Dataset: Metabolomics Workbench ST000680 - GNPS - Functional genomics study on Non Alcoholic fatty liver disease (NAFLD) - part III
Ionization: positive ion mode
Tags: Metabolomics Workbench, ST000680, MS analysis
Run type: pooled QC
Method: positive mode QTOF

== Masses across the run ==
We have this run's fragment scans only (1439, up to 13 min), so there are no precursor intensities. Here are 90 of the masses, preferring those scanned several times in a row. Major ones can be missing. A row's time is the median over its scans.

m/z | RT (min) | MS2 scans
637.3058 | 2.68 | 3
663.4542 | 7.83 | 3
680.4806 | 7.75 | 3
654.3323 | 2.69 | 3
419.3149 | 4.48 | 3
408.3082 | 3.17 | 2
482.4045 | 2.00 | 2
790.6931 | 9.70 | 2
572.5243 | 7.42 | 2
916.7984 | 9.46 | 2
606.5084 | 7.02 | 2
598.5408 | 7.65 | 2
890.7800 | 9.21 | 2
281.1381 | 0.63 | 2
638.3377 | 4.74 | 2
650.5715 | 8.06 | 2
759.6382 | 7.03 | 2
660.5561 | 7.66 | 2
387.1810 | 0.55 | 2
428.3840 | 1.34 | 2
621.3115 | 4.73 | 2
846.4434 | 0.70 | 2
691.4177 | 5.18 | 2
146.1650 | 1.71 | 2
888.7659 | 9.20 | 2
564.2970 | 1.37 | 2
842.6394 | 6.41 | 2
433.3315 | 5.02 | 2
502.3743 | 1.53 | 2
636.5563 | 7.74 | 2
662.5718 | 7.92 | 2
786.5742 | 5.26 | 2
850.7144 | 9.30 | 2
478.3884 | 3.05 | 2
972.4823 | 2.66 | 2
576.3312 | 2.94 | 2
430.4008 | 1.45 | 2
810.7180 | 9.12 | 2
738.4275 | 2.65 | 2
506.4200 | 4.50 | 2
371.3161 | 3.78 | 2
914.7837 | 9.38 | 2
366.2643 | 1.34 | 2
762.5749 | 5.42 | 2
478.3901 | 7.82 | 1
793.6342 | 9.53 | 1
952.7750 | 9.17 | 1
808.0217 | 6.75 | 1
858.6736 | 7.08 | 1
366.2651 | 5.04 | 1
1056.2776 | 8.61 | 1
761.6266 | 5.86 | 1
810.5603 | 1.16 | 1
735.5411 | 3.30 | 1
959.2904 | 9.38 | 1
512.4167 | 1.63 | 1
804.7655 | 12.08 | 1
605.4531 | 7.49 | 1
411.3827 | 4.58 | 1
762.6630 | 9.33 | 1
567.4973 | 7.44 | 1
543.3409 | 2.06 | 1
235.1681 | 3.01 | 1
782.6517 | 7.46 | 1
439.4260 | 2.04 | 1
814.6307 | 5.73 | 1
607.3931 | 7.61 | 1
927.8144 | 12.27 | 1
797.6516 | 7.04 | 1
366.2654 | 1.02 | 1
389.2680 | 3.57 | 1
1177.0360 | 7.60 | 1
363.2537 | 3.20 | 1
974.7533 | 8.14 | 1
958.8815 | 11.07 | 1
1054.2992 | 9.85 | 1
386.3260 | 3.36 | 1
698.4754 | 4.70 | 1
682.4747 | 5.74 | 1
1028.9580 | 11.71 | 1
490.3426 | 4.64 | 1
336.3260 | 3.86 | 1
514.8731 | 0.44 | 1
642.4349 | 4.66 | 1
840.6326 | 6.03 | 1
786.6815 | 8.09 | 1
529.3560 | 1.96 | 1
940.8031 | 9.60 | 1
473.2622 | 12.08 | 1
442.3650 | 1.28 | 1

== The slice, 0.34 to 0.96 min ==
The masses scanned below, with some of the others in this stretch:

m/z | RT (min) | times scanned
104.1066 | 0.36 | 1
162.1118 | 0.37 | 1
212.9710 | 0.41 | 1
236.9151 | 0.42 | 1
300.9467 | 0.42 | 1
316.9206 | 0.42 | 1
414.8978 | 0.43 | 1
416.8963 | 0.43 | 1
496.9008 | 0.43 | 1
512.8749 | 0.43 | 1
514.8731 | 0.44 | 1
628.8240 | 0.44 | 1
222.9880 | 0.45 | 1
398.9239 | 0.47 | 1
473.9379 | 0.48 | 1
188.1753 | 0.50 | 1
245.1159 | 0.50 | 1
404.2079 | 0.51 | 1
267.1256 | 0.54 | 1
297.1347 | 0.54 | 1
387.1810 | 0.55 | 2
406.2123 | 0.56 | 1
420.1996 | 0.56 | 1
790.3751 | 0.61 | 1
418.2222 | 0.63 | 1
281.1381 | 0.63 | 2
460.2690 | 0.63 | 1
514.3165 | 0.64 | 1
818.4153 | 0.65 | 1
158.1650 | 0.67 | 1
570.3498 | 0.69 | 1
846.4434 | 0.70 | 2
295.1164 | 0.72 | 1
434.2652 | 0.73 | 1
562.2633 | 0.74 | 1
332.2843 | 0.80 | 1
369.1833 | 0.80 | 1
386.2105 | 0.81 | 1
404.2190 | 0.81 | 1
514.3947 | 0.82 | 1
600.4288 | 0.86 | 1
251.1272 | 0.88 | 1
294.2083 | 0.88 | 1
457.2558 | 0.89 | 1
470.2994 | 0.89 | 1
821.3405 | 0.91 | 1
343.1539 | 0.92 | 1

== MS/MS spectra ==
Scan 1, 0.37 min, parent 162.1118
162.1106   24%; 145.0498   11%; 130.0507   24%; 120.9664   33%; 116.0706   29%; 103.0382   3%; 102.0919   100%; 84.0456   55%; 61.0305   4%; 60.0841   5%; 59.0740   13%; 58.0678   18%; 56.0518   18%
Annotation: Composition C7H16NO3+; not identified further.

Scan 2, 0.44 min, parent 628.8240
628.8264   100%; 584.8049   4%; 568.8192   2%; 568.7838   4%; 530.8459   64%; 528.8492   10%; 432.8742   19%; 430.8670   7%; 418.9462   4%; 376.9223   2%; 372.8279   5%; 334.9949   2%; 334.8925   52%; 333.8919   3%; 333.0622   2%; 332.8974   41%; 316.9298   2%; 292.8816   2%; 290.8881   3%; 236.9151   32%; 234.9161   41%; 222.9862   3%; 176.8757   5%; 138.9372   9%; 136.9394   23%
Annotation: Likely inorganic or metal-containing ion.

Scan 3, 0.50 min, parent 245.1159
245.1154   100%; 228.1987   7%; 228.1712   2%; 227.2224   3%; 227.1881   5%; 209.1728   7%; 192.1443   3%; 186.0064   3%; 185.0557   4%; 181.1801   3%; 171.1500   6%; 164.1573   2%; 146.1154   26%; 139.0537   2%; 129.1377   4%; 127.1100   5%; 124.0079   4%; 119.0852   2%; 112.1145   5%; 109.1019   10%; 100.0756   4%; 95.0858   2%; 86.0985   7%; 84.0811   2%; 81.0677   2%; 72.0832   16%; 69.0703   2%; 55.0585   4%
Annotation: Fragments with one fitting formula: 129.1377 C7H17N2+, 119.0852 C9H11+, 109.1019 C8H13+, 95.0858 C7H11+, 84.0811 C5H10N+, 69.0703 C5H9+.

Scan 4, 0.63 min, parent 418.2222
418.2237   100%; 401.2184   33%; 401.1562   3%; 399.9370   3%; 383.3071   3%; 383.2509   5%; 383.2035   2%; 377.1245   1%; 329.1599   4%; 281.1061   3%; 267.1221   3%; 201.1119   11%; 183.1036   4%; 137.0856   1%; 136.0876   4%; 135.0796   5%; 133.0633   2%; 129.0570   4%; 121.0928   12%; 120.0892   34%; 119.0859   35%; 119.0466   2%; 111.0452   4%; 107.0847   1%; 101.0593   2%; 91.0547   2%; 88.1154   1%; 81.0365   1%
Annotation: Fragments with one fitting formula: 119.0859 C9H11+, 91.0547 C7H7+.

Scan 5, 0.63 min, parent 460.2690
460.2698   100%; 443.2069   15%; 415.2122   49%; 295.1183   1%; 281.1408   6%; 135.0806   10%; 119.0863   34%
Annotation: Ion formula probably C26H38NO6+.
Peak assignments:
- 460.2698 C26H38NO6+ precursor
- 415.2122 C24H31O6+ (C2H7N lost)
- 281.1408 C18H19NO2+•
- 135.0806 C9H11O+
- 119.0863 C9H11+

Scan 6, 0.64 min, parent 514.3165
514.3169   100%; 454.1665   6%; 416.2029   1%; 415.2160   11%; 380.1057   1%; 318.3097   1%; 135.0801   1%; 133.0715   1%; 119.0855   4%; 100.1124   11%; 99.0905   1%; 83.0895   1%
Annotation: Fragments with one fitting formula: 119.0855 C9H11+, 100.1124 C6H14N+, 99.0905 C5H11N2+.

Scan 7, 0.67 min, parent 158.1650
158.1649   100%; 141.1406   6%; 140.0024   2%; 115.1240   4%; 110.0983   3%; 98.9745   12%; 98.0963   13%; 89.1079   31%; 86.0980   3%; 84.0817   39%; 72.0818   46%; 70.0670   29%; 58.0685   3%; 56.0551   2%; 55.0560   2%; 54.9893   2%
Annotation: Ion formula probably C8H20N3+. This spectrum alone may not be enough to confirm it.
Peak assignments:
- 158.1649 C8H20N3+ precursor
- 115.1240 C6H15N2+ (C2H5N lost)
- 98.0963 C6H12N+ (C2H8N2 lost)
- 89.1079 C4H13N2+ (C4H7N lost)
- 84.0817 C5H10N+ (C3H10N2 lost)
- 72.0818 C4H10N+ (C4H10N2 lost)
Chance of each structure for C8H19N3 [M+H]+:
- NCC=CCNCCCCN (in silico): 11%
- something else: 89%

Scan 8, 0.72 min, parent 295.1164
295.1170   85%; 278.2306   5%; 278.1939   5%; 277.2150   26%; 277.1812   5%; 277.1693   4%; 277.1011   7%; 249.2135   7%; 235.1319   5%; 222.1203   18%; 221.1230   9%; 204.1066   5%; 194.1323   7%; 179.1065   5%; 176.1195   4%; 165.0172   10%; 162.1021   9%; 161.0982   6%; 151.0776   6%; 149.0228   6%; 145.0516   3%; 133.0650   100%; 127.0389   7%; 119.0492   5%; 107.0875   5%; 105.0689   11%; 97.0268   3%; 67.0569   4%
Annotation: Ion formula probably C15H19O6+. A better scan would help confirm this.
Peak assignments:
- 295.1170 C15H19O6+ precursor
- 179.1065 C11H15O2+ (C4H4O4 lost)
- 165.0172 C8H5O4+ (C7H14O2 lost)
- 149.0228 C8H5O3+ (C7H14O3 lost)
- 133.0650 C9H9O+ (C6H10O5 lost)
- 127.0389 C6H7O3+ (C9H12O3 lost)
- 119.0492 C8H7O+ (C7H12O5 lost)
- 105.0689 C8H9+ (C7H10O6 lost)

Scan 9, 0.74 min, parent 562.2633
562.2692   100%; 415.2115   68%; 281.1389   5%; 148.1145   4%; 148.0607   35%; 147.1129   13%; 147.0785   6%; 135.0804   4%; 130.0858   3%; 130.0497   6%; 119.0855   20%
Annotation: Fragments with one fitting formula: 130.0497 C5H8NO3+, 119.0855 C9H11+.

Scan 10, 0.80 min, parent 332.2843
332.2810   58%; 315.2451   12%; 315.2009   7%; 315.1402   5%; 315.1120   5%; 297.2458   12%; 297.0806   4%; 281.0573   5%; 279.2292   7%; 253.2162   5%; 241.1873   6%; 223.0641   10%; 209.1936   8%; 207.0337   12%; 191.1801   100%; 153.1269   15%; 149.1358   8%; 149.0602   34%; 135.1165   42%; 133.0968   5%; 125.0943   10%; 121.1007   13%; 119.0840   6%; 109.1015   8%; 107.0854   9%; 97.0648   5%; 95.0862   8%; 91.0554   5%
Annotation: Neutral losses: H2O + NH3 to 297.2458. Fragments with one fitting formula: 121.1007 C9H13+, 109.1015 C8H13+, 107.0854 C8H11+, 95.0862 C7H11+, 91.0554 C7H7+.

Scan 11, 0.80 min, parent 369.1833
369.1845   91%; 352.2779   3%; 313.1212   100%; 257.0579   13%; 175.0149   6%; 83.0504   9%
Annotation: Formula candidates: C18H29N2O4S+, score 0.14. Neutral losses: C4H8 to 313.1212.

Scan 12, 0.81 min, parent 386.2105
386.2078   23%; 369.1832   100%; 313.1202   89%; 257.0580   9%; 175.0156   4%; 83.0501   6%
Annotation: Ion formula probably C19H33NO5P+.
Peak assignments:
- 386.2078 C19H33NO5P+ precursor
- 369.1832 C19H30O5P+ (NH3 lost)
- 313.1202 C15H22O5P+ (C4H11N lost)
- 257.0580 C11H14O5P+ (C8H19N lost)
- 175.0156 C6H8O4P+
- 83.0501 C5H7O+

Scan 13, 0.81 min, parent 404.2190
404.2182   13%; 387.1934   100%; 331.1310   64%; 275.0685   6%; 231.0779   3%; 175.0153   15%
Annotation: Likely metal adduct ion.

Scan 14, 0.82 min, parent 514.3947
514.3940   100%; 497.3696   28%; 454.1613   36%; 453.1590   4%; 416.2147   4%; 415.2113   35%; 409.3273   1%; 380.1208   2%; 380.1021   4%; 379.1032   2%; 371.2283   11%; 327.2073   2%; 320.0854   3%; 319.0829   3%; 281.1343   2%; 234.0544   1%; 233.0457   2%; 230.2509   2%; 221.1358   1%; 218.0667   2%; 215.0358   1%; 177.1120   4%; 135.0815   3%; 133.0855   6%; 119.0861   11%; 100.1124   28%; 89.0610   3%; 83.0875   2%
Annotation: Ion formula probably C25H56NO9+. This spectrum alone may not be enough to confirm it.
Peak assignments:
- 514.3940 C25H56NO9+ precursor
- 497.3696 C25H53O9+ (NH3 lost)
- 371.2283 C16H35O9+ (C9H21N lost)
- 177.1120 C8H17O4+
- 135.0815 C9H11O+
- 133.0855 C6H13O3+
- 119.0861 C9H11+

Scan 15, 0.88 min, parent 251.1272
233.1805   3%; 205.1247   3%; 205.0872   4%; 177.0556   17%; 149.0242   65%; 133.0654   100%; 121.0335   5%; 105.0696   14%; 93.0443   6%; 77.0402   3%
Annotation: C14H19O4+; most likely C14H18O4 as [M+H]+. No structure assigned. Likely class: Benzene and substituted derivatives.
Peak assignments:
- 177.0556 C10H9O3+ (C4H10O lost)
- 149.0242 C8H5O3+ (C6H14O lost)
- 133.0654 C9H9O+ (C5H10O3 lost)
- 105.0696 C8H9+ (C6H10O4 lost)

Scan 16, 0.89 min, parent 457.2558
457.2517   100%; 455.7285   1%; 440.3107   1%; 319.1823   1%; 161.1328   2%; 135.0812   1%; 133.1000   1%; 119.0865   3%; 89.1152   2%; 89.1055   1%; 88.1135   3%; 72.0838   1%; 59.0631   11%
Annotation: Fragments with one fitting formula: 161.1328 C12H17+, 135.0812 C9H11O+, 119.0865 C9H11+.

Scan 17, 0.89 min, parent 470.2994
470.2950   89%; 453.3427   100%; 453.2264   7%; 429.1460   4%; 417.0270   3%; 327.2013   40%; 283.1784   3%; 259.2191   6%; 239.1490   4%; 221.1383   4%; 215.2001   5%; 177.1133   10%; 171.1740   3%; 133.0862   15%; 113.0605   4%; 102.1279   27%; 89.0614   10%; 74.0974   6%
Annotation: Fragments with one fitting formula: 102.1279 C6H16N+, 74.0974 C4H12N+.

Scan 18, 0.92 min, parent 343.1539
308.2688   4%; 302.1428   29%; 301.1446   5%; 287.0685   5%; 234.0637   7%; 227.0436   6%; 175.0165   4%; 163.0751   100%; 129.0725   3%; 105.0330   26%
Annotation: [M+H]+ of C20H22O5; probably Di(propylene glycol) dibenzoate, CC(COCC(C)OC(=O)c1ccccc1)OC(=O)c1ccccc1 or a near isomer. A better scan would help confirm this.
Peak assignments:
- 301.1446 C18H21O4+ (C2H2O lost)
- 163.0751 C10H11O2+ (C10H12O3 lost)
- 105.0330 C7H5O+
Chance of each structure for C20H22O5 [M+H]+:
- Di(propylene glycol) dibenzoate, CC(COCC(C)OC(=O)c1ccccc1)OC(=O)c1ccccc1: 30%
- 3-(3-benzoyloxypropoxy)propyl benzoate, O=C(OCCCOCCCOC(=O)c1ccccc1)c1ccccc1: 3%
- 2-(2-benzoyloxypropoxy)propyl benzoate, CC(COC(=O)c1ccccc1)OCC(C)OC(=O)c1ccccc1: 3%
- something else: 64%

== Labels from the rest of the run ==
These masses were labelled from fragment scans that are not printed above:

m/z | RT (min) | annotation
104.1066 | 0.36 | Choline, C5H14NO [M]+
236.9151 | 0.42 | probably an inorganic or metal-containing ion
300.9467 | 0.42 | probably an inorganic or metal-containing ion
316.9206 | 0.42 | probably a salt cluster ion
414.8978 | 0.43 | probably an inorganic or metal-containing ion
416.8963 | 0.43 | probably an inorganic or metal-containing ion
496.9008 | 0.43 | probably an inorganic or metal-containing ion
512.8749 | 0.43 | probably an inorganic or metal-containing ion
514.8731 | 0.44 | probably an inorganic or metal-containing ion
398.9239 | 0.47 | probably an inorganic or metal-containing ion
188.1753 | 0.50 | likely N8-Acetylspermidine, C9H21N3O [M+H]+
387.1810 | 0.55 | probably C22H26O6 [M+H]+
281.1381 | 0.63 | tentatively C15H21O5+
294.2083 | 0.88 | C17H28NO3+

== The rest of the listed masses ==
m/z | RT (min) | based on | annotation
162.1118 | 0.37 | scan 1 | probably C7H16NO3+
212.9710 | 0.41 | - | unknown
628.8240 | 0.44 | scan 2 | probably an inorganic or metal-containing ion
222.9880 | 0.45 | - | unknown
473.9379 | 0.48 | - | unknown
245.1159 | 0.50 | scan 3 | unknown
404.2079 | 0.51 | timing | probably [M+NH4]+ of the molecule that gives 387.1810 (C22H26O6)
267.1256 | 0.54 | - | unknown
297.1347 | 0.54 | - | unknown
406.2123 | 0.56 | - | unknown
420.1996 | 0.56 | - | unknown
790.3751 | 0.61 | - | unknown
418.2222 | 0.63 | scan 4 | unknown
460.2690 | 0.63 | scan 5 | tentatively C26H38NO6+
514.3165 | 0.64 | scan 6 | unknown
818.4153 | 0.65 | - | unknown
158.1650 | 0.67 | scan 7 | tentatively C8H20N3+
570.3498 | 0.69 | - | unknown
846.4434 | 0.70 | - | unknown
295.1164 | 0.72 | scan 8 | tentatively C15H19O6+
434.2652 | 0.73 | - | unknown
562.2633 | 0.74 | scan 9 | unknown
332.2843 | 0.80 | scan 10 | unknown
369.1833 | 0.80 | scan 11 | unknown
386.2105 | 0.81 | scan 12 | tentatively C19H33NO5P+
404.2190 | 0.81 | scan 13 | probably a metal adduct ion
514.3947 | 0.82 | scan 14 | tentatively C25H56NO9+
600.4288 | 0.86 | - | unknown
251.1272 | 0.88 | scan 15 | probably C14H18O4 [M+H]+
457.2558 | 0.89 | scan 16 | unknown
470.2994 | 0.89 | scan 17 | unknown
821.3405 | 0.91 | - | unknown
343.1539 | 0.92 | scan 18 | likely Di(propylene glycol) dibenzoate or an isomer, C20H22O5 [M+H]+, usually a lab contaminant

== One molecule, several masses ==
- At 0.55 min, 2 masses probably come from one molecule, C22H26O6: 387.1810 [M+H]+ and 404.2079 [M+NH4]+.